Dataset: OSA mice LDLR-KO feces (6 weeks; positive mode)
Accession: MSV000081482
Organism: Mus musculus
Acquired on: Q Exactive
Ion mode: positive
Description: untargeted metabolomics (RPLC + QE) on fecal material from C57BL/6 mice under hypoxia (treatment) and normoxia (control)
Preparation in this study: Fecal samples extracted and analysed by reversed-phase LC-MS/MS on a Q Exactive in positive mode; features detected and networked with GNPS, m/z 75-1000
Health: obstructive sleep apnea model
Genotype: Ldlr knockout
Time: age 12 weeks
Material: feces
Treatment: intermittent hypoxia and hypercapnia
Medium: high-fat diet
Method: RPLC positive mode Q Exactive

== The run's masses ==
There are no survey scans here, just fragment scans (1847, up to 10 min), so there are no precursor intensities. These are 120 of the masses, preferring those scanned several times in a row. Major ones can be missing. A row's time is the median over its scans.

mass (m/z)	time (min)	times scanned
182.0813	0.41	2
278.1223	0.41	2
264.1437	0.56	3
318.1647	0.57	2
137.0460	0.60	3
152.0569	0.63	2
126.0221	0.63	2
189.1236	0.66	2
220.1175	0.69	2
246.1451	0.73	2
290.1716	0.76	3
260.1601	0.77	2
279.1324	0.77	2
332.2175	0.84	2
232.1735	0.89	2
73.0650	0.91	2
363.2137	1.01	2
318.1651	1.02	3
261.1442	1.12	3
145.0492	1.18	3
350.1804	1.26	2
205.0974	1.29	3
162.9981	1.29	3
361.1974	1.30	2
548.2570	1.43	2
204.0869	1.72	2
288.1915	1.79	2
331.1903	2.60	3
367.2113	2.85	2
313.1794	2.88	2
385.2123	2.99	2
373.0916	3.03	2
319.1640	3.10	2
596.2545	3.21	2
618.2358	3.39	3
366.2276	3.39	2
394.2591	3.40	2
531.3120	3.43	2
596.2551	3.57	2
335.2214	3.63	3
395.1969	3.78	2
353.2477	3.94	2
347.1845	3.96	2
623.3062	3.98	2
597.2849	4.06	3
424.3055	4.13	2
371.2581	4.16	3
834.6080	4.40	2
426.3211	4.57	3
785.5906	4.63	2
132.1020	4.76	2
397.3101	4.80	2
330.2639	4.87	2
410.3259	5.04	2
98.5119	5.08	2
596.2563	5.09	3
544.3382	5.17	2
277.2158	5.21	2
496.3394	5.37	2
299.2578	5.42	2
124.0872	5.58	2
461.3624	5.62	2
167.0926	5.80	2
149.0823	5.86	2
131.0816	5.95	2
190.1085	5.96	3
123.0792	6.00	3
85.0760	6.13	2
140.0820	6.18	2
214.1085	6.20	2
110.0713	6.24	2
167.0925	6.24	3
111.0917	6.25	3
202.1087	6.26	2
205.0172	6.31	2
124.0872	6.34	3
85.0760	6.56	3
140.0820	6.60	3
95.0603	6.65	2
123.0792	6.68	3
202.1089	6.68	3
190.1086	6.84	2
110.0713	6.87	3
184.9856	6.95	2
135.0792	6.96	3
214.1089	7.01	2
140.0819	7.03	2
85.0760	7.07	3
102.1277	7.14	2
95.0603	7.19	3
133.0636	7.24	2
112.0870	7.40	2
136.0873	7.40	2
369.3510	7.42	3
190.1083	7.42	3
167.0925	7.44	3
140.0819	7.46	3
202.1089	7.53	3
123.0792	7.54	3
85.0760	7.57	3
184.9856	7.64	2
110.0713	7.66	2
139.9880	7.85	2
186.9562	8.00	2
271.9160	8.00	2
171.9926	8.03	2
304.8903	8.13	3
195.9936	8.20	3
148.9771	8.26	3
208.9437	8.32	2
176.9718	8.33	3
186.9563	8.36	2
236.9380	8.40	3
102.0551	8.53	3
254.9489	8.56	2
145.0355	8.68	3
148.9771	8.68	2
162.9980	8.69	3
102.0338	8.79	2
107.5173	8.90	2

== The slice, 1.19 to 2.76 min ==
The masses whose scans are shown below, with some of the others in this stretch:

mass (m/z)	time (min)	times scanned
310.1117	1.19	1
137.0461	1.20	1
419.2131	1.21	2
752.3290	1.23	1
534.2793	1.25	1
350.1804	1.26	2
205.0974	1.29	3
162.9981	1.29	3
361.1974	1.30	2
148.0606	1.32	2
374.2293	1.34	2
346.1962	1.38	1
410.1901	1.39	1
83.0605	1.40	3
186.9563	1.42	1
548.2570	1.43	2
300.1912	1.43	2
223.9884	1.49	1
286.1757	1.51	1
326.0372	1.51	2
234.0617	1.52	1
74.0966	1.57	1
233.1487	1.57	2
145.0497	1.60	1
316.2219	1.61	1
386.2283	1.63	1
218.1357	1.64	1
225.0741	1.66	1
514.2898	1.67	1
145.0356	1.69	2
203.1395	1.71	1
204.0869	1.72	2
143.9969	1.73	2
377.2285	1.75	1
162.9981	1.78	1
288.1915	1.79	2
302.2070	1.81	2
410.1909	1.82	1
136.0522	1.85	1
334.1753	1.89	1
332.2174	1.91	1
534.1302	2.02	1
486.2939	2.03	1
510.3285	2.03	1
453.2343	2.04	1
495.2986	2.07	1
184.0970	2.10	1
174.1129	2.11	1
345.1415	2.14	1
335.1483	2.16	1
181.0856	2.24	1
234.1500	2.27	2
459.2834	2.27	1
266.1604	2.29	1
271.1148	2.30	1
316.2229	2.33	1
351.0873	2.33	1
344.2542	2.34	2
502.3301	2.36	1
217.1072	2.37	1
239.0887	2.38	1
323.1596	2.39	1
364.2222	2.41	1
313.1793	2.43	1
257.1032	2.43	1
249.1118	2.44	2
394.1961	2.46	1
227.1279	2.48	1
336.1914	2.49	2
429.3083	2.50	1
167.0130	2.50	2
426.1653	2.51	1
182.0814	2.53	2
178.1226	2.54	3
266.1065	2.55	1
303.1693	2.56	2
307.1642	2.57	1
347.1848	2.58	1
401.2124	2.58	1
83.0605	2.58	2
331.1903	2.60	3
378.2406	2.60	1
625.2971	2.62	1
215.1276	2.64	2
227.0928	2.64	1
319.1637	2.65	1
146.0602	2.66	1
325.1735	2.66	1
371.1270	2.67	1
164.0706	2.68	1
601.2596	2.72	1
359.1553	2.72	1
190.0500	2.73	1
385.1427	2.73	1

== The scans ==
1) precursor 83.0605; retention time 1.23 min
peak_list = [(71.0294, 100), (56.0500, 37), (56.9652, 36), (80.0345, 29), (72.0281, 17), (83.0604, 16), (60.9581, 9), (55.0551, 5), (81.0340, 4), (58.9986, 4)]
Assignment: Tentative composition C4H7N2+. A better scan would help confirm this. Some main peaks are unassigned, so the spectrum may be mixed.

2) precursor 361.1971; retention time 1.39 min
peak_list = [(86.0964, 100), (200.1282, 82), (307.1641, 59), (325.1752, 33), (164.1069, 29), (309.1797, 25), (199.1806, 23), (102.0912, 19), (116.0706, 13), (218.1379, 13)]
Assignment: Ion C16H29N2O7+, likely [M+H]+ of C16H28N2O7; structure open. Estimated probability 0.88. Class: Carboxylic acids and derivatives.
Peak formulas, by exact mass:
325.1752 = C16H25N2O5+
307.1641 = C16H23N2O4+
218.1379 = C10H20NO4+
200.1282 = C10H18NO3+
199.1806 = C11H23N2O+
164.1069 = C10H14NO+
116.0706 = C5H10NO2+
102.0912 = C5H12NO+
86.0964 = C5H12N+

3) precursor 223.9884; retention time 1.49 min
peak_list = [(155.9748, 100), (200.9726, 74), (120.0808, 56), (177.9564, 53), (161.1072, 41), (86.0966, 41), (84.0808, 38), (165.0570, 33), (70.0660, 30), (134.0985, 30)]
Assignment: Reads as inorganic or metal-containing ion. A better scan would help confirm this. Estimated probability 0.78.

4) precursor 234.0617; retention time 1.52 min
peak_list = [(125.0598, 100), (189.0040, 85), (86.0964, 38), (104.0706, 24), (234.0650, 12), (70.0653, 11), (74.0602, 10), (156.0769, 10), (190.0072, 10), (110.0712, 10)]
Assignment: Mass differences fit C2H7N to 189.0040. Candidate ion formulas, none certain: C9H16NO2S2+, score 0.51; C8H12NO7+, score 0.37. If right, neutral C9H15NO2S2, [M+H]+. If C9H16NO2S2+: fragment formulas: 189.0040 C7H9O2S2+, 125.0598 C7H9O2+, 104.0706 C4H10NO2+, 86.0964 C5H12N+, 74.0602 C3H8NO+, 70.0653 C4H8N+.

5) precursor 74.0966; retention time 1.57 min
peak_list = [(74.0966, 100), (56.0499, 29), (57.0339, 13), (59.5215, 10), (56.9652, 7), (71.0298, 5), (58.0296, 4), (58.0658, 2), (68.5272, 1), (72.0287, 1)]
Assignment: Tentative composition C4H12N+.

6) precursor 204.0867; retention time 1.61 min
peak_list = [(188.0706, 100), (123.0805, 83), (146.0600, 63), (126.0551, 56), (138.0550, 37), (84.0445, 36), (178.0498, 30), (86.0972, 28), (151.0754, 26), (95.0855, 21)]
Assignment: Tentative composition C8H14NO5+.

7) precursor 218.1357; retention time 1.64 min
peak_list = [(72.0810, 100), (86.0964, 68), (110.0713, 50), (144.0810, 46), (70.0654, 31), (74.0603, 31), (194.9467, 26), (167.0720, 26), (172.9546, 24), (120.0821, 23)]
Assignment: Unassigned.

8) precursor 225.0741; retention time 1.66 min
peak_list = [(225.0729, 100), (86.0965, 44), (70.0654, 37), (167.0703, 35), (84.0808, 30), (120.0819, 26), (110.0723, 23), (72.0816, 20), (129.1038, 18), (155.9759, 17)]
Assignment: By mass alone: 120.0819 C8H10N+, 72.0816 C4H10N+, 70.0654 C4H8N+. Possible markers: 120.0819 (phenylalanine immonium), 70.0654 (proline immonium).

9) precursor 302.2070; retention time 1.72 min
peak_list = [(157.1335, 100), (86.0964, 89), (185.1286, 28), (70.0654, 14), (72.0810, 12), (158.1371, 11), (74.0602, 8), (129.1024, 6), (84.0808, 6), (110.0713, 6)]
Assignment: [M+H]+ of C14H27N3O4; a weak lead is Ala-Ile-Val, CCC(C)C(NC(=O)C(C)N)C(=O)NC(C(=O)O)C(C)C or something close to it. Estimated probability 0.56.
Peak formulas, by exact mass:
185.1286 = C9H17N2O2+
157.1335 = C8H17N2O+
129.1024 = C6H13N2O+
110.0713 = C5H8N3+
86.0964 = C5H12N+
84.0808 = C5H10N+
74.0602 = C3H8NO+
72.0810 = C4H10N+
70.0654 = C4H8N+

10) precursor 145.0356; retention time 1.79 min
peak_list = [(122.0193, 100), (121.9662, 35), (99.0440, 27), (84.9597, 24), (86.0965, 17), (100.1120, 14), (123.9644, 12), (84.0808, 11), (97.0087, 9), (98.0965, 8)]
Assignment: No annotation.

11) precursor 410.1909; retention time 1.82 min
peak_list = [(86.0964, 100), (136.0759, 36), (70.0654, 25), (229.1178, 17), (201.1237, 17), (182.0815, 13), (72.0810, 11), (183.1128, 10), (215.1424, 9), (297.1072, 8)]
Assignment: [M+H]+ of C19H27N3O7; a weak lead is Ile-Asp-Tyr, CCC(C)C(N)C(=O)NC(CC(=O)O)C(=O)NC(Cc1ccc(O)cc1)C(=O)O or something close to it. Estimated probability 0.52. Class: Polypeptides.
Peak formulas, by exact mass:
297.1072 = C13H17N2O6+
229.1178 = C10H17N2O4+
215.1424 = C15H19O+
201.1237 = C9H17N2O3+
183.1128 = C9H15N2O2+
182.0815 = C9H12NO3+
136.0759 = C8H10NO+
86.0964 = C5H12N+
72.0810 = C4H10N+
70.0654 = C4H8N+
Candidates for C19H27N3O7 [M+H]+, with the chance of each:
Ile-Asp-Tyr, CCC(C)C(N)C(=O)NC(CC(=O)O)C(=O)NC(Cc1ccc(O)cc1)C(=O)O 0.37
Leu-Asp-Tyr, CC(C)CC(N)C(=O)NC(CC(=O)O)C(=O)NC(Cc1ccc(O)cc1)C(=O)O 0.08
other 0.55

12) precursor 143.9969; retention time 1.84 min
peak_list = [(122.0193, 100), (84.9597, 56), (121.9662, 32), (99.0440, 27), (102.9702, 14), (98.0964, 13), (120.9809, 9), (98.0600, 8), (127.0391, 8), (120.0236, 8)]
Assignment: No confident match or formula.

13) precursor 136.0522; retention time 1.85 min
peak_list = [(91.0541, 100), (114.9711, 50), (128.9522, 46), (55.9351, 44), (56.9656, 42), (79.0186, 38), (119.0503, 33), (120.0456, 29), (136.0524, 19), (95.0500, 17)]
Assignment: By mass alone: 95.0500 C6H7O+, 91.0541 C7H7+, 79.0186 C5H3O+. Possible markers: 91.0541 (benzyl or tropylium).

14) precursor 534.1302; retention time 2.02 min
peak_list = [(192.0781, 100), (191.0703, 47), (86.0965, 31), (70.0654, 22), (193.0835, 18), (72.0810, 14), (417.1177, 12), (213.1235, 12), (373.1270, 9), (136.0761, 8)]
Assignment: By mass alone: 86.0965 C5H12N+, 72.0810 C4H10N+, 70.0654 C4H8N+. Possible markers: 86.0965 (leucine or isoleucine immonium), 70.0654 (proline immonium).

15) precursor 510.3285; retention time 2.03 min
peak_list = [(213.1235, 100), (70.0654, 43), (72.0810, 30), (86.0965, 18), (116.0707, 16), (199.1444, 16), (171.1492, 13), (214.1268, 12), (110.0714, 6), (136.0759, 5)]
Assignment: [M+H]+ of C25H43N5O6; a weak lead is CC(C)C(N)C(=O)NC(C(=O)NC(C(=O)N1CCCC1C(=O)N1CCCC1C(=O)O)C(C)C)C(C)C or something close to it. Estimated probability 0.65. Class: Polypeptides.
Peak formulas, by exact mass:
213.1235 = C10H17N2O3+
199.1444 = C10H19N2O2+
171.1492 = C9H19N2O+
136.0759 = C8H10NO+
116.0707 = C5H10NO2+
110.0714 = C5H8N3+
86.0965 = C5H12N+
72.0810 = C4H10N+
70.0654 = C4H8N+

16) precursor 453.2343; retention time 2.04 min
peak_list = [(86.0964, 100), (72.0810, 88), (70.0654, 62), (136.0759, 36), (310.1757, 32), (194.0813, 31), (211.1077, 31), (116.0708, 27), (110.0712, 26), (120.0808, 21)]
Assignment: Tentative composition C19H34N4NaO7+. This ion alone may not settle the call. Estimated probability 0.63.
Peak formulas, by exact mass:
194.0813 = C10H12NO3+
136.0759 = C8H10NO+
120.0808 = C8H10N+
116.0708 = C5H10NO2+
110.0712 = C5H8N3+
86.0964 = C5H12N+
72.0810 = C4H10N+
70.0654 = C4H8N+

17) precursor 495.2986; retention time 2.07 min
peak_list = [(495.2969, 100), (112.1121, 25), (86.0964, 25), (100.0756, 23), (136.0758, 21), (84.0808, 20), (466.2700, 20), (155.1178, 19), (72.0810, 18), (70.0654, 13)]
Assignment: Ion C28H39N4O4+, likely [M+H]+ of C28H38N4O4; structure open. Estimated probability 0.79.
Peak formulas, by exact mass:
495.2969 = C28H39N4O4+ precursor
466.2700 = C27H36N3O4+
155.1178 = C8H15N2O+
136.0758 = C8H10NO+
112.1121 = C7H14N+
100.0756 = C5H10NO+
86.0964 = C5H12N+
84.0808 = C5H10N+
72.0810 = C4H10N+
70.0654 = C4H8N+
Candidates for C28H38N4O4 [M+H]+, with the chance of each:
O=C1CC2NCCCNCCCCN(CCCN1)C(=O)CCc1ccc(O)c(c1)Oc1ccc2cc1 (in silico) 0.17
other 0.83

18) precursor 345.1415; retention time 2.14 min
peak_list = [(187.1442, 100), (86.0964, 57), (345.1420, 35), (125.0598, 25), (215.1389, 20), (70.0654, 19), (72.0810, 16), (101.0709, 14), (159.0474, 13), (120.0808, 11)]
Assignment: Tentative composition C16H22N2NaO5+. This ion alone may not settle the call. Estimated probability 0.53.
Peak formulas, by exact mass:
345.1420 = C16H22N2NaO5+ precursor
187.1442 = C9H19N2O2+
125.0598 = C7H9O2+
120.0808 = C8H10N+
101.0709 = C4H9N2O+
86.0964 = C5H12N+
72.0810 = C4H10N+
70.0654 = C4H8N+

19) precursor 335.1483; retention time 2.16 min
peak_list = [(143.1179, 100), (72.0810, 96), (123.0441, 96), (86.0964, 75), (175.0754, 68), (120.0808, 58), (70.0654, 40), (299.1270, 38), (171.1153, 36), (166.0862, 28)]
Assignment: Mass differences fit 2 H2O to 299.1270. By mass alone: 120.0808 C8H10N+, 86.0964 C5H12N+, 72.0810 C4H10N+, 70.0654 C4H8N+. Possible markers: 120.0808 (phenylalanine immonium), 86.0964 (leucine or isoleucine immonium), 70.0654 (proline immonium).

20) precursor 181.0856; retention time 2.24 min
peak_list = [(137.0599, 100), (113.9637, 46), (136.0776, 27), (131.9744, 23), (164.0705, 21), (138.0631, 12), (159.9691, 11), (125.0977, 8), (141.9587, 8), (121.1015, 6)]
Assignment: Composition C10H13O3+; not identified further. A better scan would help confirm this. Some main peaks are unassigned, so the spectrum may be mixed.

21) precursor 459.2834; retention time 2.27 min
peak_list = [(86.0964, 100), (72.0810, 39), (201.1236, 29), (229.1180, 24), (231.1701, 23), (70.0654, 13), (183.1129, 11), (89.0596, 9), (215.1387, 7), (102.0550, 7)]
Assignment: Tentative composition C21H39N4O7+. Estimated probability 0.70.
Peak formulas, by exact mass:
231.1701 = C11H23N2O3+
229.1180 = C10H17N2O4+
215.1387 = C10H19N2O3+
201.1236 = C9H17N2O3+
183.1129 = C9H15N2O2+
102.0550 = C4H8NO2+
89.0596 = C4H9O2+
86.0964 = C5H12N+
72.0810 = C4H10N+
70.0654 = C4H8N+

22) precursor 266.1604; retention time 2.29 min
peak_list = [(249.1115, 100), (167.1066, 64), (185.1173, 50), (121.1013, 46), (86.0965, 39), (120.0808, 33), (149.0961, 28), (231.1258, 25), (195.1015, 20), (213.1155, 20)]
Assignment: Mass differences fit C6H12O6 to 86.0965. By mass alone: 86.0965 C5H12N+. Possible markers: 86.0965 (leucine or isoleucine immonium).

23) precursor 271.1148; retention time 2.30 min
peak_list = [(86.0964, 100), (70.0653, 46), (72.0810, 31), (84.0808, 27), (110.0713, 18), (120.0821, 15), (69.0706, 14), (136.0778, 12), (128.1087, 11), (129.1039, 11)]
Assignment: By mass alone: 86.0964 C5H12N+, 84.0808 C5H10N+, 72.0810 C4H10N+, 70.0653 C4H8N+, 69.0706 C5H9+. Possible markers: 86.0964 (leucine or isoleucine immonium), 84.0808 (lysine or pipecolate immonium), 70.0653 (proline immonium).

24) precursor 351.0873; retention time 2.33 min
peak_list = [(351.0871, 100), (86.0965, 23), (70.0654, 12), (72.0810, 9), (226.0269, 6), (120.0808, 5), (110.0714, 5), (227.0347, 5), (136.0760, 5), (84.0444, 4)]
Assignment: By mass alone: 120.0808 C8H10N+, 86.0965 C5H12N+, 84.0444 C4H6NO+, 72.0810 C4H10N+, 70.0654 C4H8N+. Possible markers: 120.0808 (phenylalanine immonium), 86.0965 (leucine or isoleucine immonium), 84.0444 (glutamate or glutamine fragment).

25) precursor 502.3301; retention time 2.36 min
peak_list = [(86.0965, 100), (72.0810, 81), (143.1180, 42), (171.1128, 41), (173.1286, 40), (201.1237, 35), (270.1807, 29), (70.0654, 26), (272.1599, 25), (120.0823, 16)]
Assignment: By mass alone: 86.0965 C5H12N+, 72.0810 C4H10N+, 70.0654 C4H8N+. Possible markers: 86.0965 (leucine or isoleucine immonium), 70.0654 (proline immonium).

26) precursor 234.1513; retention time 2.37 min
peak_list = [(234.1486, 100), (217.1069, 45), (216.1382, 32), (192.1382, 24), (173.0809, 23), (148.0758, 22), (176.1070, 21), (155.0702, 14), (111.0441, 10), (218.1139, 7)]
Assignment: Unknown.

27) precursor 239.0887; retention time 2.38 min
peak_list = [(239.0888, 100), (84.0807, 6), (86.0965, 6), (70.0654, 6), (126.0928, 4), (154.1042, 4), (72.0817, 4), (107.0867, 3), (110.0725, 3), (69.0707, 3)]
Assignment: By mass alone: 107.0867 C8H11+, 86.0965 C5H12N+, 84.0807 C5H10N+, 70.0654 C4H8N+, 69.0707 C5H9+. Possible markers: 86.0965 (leucine or isoleucine immonium), 84.0807 (lysine or pipecolate immonium), 70.0654 (proline immonium).

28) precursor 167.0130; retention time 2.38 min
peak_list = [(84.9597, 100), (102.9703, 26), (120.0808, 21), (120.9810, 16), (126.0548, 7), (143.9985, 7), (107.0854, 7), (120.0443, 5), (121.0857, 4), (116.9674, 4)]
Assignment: Reads as inorganic or metal-containing ion. A better scan would help confirm this. Estimated probability 0.76.

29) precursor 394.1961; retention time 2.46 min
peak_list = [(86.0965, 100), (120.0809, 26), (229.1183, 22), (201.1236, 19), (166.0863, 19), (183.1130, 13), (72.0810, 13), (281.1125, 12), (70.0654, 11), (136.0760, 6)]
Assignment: Ion C19H28N3O6+, likely [M+H]+ of C19H27N3O6; structure open. Estimated probability 0.98.
Peak formulas, by exact mass:
281.1125 = C13H17N2O5+
229.1183 = C10H17N2O4+
201.1236 = C9H17N2O3+
183.1130 = C9H15N2O2+
166.0863 = C9H12NO2+
136.0760 = C8H10NO+
120.0809 = C8H10N+
86.0965 = C5H12N+
72.0810 = C4H10N+
70.0654 = C4H8N+

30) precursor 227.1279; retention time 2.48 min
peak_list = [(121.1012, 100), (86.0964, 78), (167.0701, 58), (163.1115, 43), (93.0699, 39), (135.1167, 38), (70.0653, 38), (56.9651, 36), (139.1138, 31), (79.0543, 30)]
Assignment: Mass differences fit CH2O2 + H2O to 163.1115. By mass alone: 135.1167 C10H15+, 121.1012 C9H13+, 93.0699 C7H9+, 86.0964 C5H12N+, 79.0543 C6H7+, 70.0653 C4H8N+. Possible markers: 86.0964 (leucine or isoleucine immonium), 70.0653 (proline immonium).

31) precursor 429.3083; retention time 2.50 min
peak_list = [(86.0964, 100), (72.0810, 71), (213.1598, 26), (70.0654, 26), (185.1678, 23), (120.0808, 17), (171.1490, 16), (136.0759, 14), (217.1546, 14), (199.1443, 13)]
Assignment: Ion C21H41N4O5+, likely [M+H]+ of C21H40N4O5; structure open. A better scan would help confirm this. Estimated probability 0.75.
Peak formulas, by exact mass:
217.1546 = C10H21N2O3+
213.1598 = C11H21N2O2+
199.1443 = C10H19N2O2+
171.1490 = C9H19N2O+
136.0759 = C8H10NO+
120.0808 = C8H10N+
86.0964 = C5H12N+
72.0810 = C4H10N+
70.0654 = C4H8N+

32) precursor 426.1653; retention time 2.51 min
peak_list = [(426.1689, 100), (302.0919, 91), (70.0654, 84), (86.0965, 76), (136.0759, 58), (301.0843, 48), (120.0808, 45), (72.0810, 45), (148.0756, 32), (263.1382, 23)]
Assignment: By mass alone: 120.0808 C8H10N+, 86.0965 C5H12N+, 72.0810 C4H10N+, 70.0654 C4H8N+. Possible markers: 120.0808 (phenylalanine immonium), 86.0965 (leucine or isoleucine immonium), 70.0654 (proline immonium). Candidate ion formulas, none certain: C22H24N3O6+, score 0.35.

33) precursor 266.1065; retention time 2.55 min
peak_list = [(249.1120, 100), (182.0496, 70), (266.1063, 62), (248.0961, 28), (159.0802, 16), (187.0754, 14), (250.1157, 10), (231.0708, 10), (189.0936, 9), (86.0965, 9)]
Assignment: Ion C11H16N5OS+, likely [M+H]+ of C11H15N5OS; structure open. Estimated probability 0.73.
Peak formulas, by exact mass:
266.1063 = C11H16N5OS+ precursor
248.0961 = C11H14N5S+
231.0708 = C11H11N4S+
182.0496 = C6H8N5S+
86.0965 = C5H12N+
Candidates for C11H15N5OS [M+H]+, with the chance of each:
CSc1nc(NCC=C(C)CO)c2[nH]cnc2n1 0.50
other 0.50

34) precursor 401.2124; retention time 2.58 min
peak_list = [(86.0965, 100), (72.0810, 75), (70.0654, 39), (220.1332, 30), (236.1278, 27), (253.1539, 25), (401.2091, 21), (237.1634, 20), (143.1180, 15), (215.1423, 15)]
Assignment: By mass alone: 86.0965 C5H12N+, 72.0810 C4H10N+, 70.0654 C4H8N+. Possible markers: 86.0965 (leucine or isoleucine immonium), 70.0654 (proline immonium).

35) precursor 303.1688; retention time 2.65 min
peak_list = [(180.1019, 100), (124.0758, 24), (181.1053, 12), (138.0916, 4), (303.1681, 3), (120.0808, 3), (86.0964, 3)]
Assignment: Tentative composition C17H23N2O3+. Estimated probability 0.53.
Peak formulas, by exact mass:
303.1681 = C17H23N2O3+ precursor
180.1019 = C10H14NO2+
124.0758 = C7H10NO+

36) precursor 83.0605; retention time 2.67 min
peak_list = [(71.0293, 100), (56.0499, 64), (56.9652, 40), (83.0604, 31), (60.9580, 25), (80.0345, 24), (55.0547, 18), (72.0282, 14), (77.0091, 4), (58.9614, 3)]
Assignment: Composition C4H7N2+; not identified further. A better scan would help confirm this. Some main peaks are unassigned, so the spectrum may be mixed.

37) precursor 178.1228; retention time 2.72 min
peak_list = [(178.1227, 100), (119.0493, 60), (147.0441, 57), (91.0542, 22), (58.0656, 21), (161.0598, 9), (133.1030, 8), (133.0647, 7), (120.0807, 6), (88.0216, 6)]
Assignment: Composition C11H16NO+; not identified further. A better scan would help confirm this. Estimated probability 0.97.
Peak formulas, by exact mass:
178.1227 = C11H16NO+ precursor
133.0647 = C9H9O+
120.0807 = C8H10N+
119.0493 = C8H7O+
91.0542 = C7H7+
58.0656 = C3H8N+
Candidates for C11H16NO [M]+, with the chance of each:
trimethyl(phenacyl)azanium, C[N+](C)(C)CC(=O)c1ccccc1 0.07
(2-formylphenyl)methyl-trimethylazanium, C[N+](C)(C)Cc1ccccc1C=O 0.03
other 0.90

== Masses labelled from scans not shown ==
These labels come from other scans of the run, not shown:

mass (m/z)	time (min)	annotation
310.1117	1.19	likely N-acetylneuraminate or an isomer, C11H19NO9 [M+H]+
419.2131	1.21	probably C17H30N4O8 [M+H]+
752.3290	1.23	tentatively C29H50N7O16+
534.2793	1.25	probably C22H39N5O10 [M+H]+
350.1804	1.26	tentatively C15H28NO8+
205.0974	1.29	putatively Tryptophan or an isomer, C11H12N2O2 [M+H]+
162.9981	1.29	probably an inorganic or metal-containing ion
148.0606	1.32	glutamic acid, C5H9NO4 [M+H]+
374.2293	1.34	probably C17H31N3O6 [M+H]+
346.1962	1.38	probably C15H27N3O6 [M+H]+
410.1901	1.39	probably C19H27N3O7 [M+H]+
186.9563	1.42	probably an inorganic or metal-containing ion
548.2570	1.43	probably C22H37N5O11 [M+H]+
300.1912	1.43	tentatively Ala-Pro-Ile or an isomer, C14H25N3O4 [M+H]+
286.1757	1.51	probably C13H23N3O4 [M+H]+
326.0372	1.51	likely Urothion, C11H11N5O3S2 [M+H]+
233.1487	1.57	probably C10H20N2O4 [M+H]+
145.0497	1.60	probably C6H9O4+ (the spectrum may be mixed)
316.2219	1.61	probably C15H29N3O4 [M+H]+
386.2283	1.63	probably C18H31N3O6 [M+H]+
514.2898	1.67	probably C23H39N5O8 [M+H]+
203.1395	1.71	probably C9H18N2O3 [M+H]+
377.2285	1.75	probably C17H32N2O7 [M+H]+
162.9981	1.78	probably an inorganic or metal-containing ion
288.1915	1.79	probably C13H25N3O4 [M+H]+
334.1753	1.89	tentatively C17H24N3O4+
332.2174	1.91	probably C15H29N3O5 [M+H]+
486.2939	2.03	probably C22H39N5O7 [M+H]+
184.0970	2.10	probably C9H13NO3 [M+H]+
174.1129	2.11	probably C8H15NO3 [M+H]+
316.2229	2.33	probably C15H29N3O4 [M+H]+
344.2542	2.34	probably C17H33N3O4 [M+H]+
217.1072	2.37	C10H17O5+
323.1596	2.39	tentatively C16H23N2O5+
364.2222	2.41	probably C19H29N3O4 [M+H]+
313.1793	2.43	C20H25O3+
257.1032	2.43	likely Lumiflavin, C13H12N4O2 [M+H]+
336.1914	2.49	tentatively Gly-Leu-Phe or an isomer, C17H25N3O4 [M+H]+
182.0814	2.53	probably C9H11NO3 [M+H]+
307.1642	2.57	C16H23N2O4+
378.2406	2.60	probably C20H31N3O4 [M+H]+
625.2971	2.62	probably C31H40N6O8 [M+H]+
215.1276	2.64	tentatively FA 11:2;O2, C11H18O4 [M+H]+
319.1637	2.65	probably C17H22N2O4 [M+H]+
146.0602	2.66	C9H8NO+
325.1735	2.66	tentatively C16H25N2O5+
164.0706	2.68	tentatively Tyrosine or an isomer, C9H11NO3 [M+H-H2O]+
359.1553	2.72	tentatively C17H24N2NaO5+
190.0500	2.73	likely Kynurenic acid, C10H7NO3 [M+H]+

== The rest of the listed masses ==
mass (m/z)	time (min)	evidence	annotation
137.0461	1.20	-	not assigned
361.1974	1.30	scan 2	probably C16H28N2O7 [M+H]+
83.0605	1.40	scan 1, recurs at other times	tentatively C4H7N2+ (the spectrum may be mixed) (perhaps background, or a peak's tail)
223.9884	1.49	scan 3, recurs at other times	probably an inorganic or metal-containing ion (perhaps background, or a peak's tail)
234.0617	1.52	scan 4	not assigned
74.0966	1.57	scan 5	tentatively C4H12N+
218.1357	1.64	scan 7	not assigned
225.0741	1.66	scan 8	not assigned
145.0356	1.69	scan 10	not assigned
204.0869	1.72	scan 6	tentatively C8H14NO5+
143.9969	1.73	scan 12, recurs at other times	not assigned (perhaps background, or a peak's tail)
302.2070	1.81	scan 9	tentatively Ala-Ile-Val or an isomer, C14H27N3O4 [M+H]+
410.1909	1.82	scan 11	tentatively Ile-Asp-Tyr or an isomer, C19H27N3O7 [M+H]+
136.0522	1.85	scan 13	not assigned
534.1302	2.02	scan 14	not assigned
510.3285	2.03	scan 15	tentatively CC(C)C(N)C(=O)NC(C(=O)NC(C(=O)N1CCCC1C(=O)N1CCCC1C(=O)O)C(C)C)C(C)C or an isomer, C25H43N5O6 [M+H]+
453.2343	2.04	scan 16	tentatively C19H34N4NaO7+
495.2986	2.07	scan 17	probably C28H38N4O4 [M+H]+
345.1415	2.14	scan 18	tentatively C16H22N2NaO5+
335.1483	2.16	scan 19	not assigned
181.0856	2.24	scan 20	probably C10H13O3+ (the spectrum may be mixed)
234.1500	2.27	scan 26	not assigned
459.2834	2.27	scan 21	tentatively C21H39N4O7+
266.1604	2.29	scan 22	not assigned
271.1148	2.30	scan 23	not assigned
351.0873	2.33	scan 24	not assigned
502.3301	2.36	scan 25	not assigned
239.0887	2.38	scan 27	not assigned
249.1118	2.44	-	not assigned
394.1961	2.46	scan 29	probably C19H27N3O6 [M+H]+
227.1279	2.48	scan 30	not assigned
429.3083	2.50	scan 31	probably C21H40N4O5 [M+H]+
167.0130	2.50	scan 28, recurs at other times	probably an inorganic or metal-containing ion (perhaps background, or a peak's tail)
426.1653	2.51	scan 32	not assigned
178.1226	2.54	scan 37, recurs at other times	probably C11H16NO+ (perhaps background, or a peak's tail)
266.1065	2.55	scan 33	probably C11H15N5OS [M+H]+
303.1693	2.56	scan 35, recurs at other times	tentatively C17H23N2O3+ (perhaps background, or a peak's tail)
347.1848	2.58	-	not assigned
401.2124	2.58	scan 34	not assigned
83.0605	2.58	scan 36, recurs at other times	probably C4H7N2+ (the spectrum may be mixed) (perhaps background, or a peak's tail)
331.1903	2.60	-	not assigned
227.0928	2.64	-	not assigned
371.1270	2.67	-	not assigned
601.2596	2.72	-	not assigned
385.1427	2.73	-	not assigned